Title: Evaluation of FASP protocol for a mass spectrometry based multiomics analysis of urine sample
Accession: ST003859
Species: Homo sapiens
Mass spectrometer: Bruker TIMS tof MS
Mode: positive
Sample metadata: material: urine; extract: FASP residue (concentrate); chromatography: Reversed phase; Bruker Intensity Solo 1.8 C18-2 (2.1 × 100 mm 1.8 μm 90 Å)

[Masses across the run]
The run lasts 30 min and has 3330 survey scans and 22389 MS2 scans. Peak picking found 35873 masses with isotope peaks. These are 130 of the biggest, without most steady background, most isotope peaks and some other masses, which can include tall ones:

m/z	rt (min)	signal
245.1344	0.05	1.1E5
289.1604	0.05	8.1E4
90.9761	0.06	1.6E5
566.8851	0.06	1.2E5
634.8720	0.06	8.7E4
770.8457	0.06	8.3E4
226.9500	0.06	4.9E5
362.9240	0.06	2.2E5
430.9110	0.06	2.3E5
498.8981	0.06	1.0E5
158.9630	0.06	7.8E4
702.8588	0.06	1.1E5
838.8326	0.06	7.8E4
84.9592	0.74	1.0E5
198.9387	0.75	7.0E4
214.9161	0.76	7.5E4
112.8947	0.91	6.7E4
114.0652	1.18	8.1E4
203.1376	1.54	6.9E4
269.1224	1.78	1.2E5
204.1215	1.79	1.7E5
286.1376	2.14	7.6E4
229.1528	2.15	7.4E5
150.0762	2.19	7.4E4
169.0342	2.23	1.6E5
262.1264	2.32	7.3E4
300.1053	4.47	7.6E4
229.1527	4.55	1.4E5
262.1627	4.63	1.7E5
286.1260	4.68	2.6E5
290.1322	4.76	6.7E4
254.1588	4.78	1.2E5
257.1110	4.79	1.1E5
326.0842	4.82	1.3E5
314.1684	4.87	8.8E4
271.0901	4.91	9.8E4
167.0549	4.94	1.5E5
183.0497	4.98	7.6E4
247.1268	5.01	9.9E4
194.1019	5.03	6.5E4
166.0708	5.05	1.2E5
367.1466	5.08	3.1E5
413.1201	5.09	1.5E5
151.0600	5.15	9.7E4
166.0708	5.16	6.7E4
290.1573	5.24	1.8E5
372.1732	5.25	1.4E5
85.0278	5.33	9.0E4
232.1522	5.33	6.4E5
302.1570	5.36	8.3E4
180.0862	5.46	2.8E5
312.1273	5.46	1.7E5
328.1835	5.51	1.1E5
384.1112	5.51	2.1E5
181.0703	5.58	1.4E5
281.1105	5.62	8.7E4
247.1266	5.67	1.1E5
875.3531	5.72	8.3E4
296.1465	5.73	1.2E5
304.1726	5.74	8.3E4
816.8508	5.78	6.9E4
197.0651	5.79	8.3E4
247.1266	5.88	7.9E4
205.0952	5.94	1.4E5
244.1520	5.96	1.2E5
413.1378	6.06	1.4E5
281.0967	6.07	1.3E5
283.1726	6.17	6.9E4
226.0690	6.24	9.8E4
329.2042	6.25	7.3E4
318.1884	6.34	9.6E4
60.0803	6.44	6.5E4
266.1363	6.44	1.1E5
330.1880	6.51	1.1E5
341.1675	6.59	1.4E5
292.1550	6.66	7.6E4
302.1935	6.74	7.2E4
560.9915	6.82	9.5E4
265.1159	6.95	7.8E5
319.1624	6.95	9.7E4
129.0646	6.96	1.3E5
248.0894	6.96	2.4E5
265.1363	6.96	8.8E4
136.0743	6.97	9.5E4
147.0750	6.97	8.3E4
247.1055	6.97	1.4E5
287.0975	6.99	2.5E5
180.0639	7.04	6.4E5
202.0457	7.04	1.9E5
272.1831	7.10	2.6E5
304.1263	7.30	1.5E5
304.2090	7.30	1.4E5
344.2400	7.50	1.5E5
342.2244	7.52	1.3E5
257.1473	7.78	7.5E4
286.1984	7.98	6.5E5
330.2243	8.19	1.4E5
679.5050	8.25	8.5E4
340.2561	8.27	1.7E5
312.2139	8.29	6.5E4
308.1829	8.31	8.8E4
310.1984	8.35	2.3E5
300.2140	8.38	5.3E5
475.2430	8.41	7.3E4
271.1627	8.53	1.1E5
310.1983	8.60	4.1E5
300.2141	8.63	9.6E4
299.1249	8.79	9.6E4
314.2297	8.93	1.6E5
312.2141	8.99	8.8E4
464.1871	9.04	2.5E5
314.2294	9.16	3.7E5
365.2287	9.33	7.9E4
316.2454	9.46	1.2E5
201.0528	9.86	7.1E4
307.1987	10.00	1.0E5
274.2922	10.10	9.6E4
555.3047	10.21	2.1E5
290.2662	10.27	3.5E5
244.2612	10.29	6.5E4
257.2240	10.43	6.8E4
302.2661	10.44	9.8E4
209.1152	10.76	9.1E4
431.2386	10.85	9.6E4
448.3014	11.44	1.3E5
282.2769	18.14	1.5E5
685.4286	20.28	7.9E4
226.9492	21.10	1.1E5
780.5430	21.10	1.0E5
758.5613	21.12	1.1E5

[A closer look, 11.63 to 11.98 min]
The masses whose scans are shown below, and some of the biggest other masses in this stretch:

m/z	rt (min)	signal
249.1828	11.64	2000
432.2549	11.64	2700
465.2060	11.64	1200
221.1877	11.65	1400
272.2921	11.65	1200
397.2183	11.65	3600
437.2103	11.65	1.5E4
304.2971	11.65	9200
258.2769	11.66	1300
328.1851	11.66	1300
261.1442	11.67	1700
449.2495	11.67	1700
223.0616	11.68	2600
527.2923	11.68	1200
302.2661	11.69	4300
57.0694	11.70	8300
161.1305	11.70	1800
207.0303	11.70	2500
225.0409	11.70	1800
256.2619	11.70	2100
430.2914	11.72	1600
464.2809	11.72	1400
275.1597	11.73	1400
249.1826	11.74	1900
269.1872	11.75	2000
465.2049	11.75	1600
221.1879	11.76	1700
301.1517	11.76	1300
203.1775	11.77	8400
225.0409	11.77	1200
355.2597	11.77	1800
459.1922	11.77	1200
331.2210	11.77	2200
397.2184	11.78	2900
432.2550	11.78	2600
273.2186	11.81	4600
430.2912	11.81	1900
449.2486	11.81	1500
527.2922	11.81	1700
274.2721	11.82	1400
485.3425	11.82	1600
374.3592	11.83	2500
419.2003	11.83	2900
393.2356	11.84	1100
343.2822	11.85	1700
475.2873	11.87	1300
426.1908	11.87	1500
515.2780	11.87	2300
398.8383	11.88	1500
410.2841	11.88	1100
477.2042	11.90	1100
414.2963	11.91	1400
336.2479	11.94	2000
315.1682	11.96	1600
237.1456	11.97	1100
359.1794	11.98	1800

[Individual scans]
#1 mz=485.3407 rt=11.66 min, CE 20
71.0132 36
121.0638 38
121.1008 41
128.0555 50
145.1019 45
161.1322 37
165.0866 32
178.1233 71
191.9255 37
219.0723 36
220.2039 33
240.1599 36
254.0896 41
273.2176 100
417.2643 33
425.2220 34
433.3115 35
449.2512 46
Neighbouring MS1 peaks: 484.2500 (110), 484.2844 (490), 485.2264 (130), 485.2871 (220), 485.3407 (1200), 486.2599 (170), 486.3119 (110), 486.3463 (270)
Small ions: 121.1008 C9H13+, 121.0638 C8H9O+. No formula scored well. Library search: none.

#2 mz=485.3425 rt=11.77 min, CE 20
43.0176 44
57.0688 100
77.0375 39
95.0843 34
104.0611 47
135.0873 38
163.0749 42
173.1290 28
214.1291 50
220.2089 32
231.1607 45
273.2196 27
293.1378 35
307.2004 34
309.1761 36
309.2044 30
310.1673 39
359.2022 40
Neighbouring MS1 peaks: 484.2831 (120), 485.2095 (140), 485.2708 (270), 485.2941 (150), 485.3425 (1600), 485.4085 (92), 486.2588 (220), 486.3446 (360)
Ion formula probably C27H49O7+. A better scan would help confirm this.

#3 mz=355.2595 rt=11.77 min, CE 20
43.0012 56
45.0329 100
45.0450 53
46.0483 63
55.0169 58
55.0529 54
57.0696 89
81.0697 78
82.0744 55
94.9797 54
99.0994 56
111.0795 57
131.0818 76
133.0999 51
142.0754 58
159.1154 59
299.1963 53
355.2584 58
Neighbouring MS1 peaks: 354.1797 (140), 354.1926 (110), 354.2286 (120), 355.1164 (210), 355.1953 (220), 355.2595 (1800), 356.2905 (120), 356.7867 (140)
Small ions: 159.1154 C12H15+, 133.0999 C10H13+, 111.0795 C7H11O+, 81.0697 C6H9+, 57.0696 C4H9+, 45.0329 C2H5O+. Tentative formulas, best first: C24H35O2+, score 0.39. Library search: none.

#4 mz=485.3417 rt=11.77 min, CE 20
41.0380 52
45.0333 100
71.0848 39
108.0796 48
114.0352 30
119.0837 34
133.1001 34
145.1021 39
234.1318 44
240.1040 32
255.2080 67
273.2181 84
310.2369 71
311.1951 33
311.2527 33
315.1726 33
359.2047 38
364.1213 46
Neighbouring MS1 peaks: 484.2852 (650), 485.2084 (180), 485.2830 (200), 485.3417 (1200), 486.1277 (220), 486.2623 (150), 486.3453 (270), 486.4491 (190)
Ion formula probably C27H49O7+. A better scan would help confirm this.

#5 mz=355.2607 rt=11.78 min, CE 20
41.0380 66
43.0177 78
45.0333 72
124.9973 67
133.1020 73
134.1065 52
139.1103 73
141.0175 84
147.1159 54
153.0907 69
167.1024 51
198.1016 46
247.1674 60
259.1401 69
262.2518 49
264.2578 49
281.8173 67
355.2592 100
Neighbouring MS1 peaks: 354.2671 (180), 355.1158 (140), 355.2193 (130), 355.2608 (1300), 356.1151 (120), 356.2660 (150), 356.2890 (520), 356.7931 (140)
Small ions: 147.1159 C11H15+, 141.0175 C6H5O4+, 139.1103 C9H15O+, 45.0333 C2H5O+, 43.0177 C2H3O+, 41.0380 C3H5+. No formula scored well. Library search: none.

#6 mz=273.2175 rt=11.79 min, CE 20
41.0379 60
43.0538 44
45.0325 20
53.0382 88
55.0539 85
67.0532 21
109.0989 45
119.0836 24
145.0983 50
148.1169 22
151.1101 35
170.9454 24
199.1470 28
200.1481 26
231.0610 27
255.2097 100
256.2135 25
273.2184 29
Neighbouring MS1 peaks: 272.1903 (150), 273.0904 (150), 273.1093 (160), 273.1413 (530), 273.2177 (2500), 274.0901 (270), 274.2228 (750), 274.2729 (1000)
The ion is C19H29O+. A better scan would help confirm this.
Peak formulas, by exact mass:
- 41.0379 C3H5+
- 43.0538 C3H7+
- 45.0325 C2H5O+
- 53.0382 C4H5+
- 55.0539 C4H7+
- 67.0532 C5H7+
- 151.1101 C10H15O+
- 199.1470 C15H19+ (C4H10O lost)
- 255.2097 C19H27+ (H2O lost)
- 273.2184 C19H29O+ precursor

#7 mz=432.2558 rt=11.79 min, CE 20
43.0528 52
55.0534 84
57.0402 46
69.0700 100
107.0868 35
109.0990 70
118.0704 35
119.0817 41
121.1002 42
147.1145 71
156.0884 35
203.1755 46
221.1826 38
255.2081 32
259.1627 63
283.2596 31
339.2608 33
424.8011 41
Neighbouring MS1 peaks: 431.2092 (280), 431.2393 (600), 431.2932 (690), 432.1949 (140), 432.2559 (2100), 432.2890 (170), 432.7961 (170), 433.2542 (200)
Ion formula probably C21H38NO8+. A better scan would help confirm this. Some main peaks are unassigned, so the spectrum may be mixed.

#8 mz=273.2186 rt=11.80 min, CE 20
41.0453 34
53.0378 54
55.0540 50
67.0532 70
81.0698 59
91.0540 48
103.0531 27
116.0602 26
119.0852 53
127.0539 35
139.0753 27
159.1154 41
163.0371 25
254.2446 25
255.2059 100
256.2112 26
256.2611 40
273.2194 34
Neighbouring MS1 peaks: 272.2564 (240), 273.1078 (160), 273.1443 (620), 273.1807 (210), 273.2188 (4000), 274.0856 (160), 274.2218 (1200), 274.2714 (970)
The ion is C19H29O+.

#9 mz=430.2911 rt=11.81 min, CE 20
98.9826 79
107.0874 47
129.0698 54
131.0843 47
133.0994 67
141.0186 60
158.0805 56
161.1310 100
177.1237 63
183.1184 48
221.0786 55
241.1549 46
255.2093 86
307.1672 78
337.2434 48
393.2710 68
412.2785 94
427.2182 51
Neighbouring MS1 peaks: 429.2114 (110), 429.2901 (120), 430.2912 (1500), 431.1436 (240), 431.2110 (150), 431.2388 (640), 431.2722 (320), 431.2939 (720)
Ion formula probably C26H40NO4+. Some main peaks are unassigned, so the spectrum may be mixed.

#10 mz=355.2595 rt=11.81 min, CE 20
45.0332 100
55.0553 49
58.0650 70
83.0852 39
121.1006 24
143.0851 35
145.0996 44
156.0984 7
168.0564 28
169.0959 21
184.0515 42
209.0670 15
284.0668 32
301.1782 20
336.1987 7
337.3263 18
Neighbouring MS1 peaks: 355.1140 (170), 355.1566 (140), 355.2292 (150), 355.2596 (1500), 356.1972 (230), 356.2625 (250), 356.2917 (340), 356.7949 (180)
Ion formula probably C24H35O2+. Another ion of the same compound would help confirm this.
Peak formulas, by exact mass:
- 45.0332 C2H5O+
- 83.0852 C6H11+
- 121.1006 C9H13+
- 143.0851 C11H11+
- 145.0996 C11H13+
- 168.0564 C12H8O+•

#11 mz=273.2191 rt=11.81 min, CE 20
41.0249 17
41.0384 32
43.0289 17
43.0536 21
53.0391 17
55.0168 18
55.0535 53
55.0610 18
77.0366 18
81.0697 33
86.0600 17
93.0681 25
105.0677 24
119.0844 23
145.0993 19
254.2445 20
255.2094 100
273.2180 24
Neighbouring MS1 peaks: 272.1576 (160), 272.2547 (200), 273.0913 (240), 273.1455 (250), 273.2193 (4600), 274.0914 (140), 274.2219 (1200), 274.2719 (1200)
The ion is C19H29O+.
Chance of each structure:
- 0.08 5a-Androst-3-en-17-one, CC12CCC3C(CCC4C=CCCC43C)C1CCC2=O as [M+H]+
- 0.03 androst-5-en-3beta,17beta-diol, CC12CCC(O)CC1=CCC1C2CCC2(C)C(O)CCC12 as [M+H-H2O]+
- 0.89 other
Peak formulas, by exact mass:
- 41.0384 C3H5+
- 43.0536 C3H7+
- 53.0391 C4H5+
- 55.0168 C3H3O+
- 55.0535 C4H7+
- 81.0697 C6H9+
- 119.0844 C9H11+
- 145.0993 C11H13+
- 255.2094 C19H27+ (H2O lost)
- 273.2180 C19H29O+ precursor

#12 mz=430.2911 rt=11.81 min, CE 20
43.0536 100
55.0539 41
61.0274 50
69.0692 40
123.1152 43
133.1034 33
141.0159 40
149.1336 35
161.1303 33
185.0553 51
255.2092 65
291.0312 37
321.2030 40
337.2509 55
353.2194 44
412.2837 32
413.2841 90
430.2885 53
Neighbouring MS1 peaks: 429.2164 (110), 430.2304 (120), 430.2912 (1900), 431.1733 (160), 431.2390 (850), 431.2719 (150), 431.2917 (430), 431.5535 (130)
Small ions: 69.0692 C5H9+, 55.0539 C4H7+, 43.0536 C3H7+. No formula scored well. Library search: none.

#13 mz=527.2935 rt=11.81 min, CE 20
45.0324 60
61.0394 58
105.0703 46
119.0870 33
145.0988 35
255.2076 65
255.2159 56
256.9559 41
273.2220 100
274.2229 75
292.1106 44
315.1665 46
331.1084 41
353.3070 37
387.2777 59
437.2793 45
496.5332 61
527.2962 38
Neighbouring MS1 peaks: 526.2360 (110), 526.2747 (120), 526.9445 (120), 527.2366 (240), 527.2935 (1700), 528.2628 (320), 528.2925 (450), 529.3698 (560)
No formula scored well. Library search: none.

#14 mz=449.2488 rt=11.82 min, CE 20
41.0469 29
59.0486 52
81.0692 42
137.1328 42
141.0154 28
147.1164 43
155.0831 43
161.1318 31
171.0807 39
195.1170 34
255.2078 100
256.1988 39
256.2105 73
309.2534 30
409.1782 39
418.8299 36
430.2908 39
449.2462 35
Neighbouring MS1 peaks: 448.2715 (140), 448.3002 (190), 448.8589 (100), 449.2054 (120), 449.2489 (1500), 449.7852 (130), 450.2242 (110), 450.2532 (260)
Small ions: 161.1318 C12H17+, 81.0692 C6H9+, 59.0486 C3H7O+. No formula scored well. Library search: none.

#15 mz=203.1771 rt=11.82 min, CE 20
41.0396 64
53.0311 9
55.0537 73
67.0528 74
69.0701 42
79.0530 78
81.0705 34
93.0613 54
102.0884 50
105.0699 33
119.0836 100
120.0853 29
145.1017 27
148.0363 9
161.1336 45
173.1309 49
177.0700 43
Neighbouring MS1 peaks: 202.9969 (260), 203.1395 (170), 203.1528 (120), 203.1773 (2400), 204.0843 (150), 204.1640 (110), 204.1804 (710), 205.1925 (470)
Ion formula probably C15H23+. Possibly formed in the source.

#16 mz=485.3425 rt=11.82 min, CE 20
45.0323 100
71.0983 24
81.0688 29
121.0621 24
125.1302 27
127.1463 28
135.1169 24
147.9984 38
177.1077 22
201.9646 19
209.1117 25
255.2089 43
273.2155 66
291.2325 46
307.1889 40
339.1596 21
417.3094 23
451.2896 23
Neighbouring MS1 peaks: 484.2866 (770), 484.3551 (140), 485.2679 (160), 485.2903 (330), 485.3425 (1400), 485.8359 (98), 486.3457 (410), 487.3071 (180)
Ion formula probably C27H49O7+. A better scan would help confirm this. Some main peaks are unassigned, so the spectrum may be mixed.

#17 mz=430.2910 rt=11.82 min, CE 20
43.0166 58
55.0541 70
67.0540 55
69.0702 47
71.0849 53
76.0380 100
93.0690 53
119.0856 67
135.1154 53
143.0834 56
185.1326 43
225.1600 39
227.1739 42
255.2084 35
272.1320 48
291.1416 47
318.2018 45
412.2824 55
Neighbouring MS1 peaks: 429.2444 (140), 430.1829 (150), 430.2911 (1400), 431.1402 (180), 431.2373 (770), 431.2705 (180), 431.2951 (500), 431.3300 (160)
Ion formula probably C26H40NO4+.
Peak formulas, by exact mass:
- 43.0166 C2H3O+
- 55.0541 C4H7+
- 67.0540 C5H7+
- 69.0702 C5H9+
- 71.0849 C5H11+
- 76.0380 C2H6NO2+
- 93.0690 C7H9+
- 119.0856 C9H11+
- 135.1154 C10H15+
- 255.2084 C19H27+
- 412.2824 C26H38NO3+ (H2O lost)

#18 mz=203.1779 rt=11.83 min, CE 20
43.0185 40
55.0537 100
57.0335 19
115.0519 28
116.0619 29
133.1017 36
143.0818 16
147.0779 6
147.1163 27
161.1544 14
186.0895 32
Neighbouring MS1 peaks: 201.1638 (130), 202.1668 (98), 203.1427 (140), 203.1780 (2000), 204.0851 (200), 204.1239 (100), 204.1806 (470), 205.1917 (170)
Losses from the precursor: C4H8 to 147.1163. Small ions: 55.0537 C4H7+. No formula scored well. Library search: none.

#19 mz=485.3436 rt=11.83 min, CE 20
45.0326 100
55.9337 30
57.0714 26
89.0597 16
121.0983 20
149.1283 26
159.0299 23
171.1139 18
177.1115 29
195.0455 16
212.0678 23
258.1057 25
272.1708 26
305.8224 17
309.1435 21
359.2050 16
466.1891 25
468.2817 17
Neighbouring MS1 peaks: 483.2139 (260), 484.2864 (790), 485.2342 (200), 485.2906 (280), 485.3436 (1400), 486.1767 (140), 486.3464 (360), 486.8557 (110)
Ion formula probably C27H49O7+. A better scan would help confirm this.

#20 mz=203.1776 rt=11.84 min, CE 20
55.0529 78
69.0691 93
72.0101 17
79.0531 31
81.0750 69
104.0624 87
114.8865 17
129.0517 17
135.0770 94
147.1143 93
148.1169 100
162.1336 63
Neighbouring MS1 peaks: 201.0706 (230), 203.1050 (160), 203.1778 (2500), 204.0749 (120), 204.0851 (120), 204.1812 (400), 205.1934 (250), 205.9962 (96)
Ion formula probably C15H23+. Another ion of the same compound would help confirm this. Some main peaks are unassigned, so the spectrum may be mixed.

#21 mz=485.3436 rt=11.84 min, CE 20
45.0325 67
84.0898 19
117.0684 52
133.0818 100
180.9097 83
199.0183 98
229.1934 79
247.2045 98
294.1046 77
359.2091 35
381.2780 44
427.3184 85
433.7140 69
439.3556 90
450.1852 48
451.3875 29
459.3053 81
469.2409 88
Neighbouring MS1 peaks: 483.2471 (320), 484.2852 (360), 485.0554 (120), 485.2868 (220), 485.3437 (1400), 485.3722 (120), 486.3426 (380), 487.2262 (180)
Ion formula probably C27H49O7+. A better scan would help confirm this. Some main peaks are unassigned, so the spectrum may be mixed.

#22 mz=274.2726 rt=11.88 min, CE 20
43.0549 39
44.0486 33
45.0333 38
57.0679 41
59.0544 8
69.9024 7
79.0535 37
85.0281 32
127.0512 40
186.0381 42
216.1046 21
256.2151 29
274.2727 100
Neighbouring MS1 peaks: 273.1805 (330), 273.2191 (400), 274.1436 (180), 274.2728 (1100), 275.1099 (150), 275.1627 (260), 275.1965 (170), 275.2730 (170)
Small ions: 45.0333 C2H5O+. No formula scored well. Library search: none. The spectrum may be mixed.

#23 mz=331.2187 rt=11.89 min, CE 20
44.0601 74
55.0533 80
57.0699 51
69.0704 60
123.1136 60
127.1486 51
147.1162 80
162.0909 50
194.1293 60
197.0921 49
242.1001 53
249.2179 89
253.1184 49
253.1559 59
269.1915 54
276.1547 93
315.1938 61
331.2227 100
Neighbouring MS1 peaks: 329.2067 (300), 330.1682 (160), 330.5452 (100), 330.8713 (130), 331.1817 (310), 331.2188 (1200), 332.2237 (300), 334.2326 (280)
Small ions: 147.1162 C11H15+, 57.0699 C4H9+. No formula scored well. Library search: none.

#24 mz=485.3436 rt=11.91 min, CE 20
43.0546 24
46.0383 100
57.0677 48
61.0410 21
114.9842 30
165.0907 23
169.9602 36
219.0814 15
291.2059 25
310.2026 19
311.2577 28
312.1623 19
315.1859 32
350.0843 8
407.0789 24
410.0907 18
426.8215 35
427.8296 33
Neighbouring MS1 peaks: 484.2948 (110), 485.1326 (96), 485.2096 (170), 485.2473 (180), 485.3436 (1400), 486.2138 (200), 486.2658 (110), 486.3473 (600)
Ion formula probably C27H49O7+. A better scan would help confirm this. Some main peaks are unassigned, so the spectrum may be mixed.

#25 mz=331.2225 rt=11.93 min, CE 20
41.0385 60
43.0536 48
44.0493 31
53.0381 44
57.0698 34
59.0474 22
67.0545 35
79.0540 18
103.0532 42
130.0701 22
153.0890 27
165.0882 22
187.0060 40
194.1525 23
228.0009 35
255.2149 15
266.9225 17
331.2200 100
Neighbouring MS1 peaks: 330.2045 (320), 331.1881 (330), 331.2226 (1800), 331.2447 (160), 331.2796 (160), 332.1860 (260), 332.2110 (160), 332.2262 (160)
Small ions: 103.0532 C8H7+, 79.0540 C6H7+, 57.0698 C4H9+, 53.0381 C4H5+, 44.0493 C2H6N+, 43.0536 C3H7+, 41.0385 C3H5+. No formula scored well. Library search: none.

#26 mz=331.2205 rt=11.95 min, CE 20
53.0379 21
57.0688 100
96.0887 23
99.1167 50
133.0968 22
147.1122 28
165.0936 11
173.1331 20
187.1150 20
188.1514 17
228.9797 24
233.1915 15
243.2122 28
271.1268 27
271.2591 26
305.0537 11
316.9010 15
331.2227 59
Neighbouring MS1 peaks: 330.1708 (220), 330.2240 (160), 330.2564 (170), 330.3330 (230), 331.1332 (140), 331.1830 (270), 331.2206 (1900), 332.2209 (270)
Small ions: 147.1122 C6H15N2O2+, 53.0379 C4H5+. No formula scored well. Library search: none.

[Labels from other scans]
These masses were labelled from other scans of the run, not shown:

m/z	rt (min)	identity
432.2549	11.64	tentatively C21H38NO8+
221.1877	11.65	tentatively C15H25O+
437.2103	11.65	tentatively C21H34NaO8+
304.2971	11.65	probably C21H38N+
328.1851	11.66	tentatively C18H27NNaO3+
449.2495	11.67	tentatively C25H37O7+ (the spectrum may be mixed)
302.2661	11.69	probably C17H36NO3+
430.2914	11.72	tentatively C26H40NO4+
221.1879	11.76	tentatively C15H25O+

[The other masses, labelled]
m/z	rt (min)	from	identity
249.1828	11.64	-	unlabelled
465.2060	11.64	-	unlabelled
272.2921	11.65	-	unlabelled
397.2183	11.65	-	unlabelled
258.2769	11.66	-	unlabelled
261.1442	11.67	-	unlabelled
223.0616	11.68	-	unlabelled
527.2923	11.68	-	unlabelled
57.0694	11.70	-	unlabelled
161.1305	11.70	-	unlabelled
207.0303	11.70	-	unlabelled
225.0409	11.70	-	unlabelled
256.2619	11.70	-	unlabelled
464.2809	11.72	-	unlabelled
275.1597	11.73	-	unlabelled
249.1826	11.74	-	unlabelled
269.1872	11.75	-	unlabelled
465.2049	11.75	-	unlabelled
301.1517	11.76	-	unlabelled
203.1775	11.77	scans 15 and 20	tentatively C15H23+
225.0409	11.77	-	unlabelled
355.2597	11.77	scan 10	tentatively C24H35O2+
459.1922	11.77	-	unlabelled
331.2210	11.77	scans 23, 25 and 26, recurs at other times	unlabelled (perhaps background, or a peak's tail)
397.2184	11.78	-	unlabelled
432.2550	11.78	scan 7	tentatively C21H38NO8+ (the spectrum may be mixed)
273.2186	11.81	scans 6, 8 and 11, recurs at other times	probably C19H29O+ (perhaps background, or a peak's tail)
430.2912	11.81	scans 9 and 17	tentatively C26H40NO4+ (the spectrum may be mixed)
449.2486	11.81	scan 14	unlabelled
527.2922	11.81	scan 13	unlabelled
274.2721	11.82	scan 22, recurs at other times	unlabelled (perhaps background, or a peak's tail)
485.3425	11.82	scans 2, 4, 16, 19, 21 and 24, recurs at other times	tentatively C27H49O7+ (perhaps background, or a peak's tail)
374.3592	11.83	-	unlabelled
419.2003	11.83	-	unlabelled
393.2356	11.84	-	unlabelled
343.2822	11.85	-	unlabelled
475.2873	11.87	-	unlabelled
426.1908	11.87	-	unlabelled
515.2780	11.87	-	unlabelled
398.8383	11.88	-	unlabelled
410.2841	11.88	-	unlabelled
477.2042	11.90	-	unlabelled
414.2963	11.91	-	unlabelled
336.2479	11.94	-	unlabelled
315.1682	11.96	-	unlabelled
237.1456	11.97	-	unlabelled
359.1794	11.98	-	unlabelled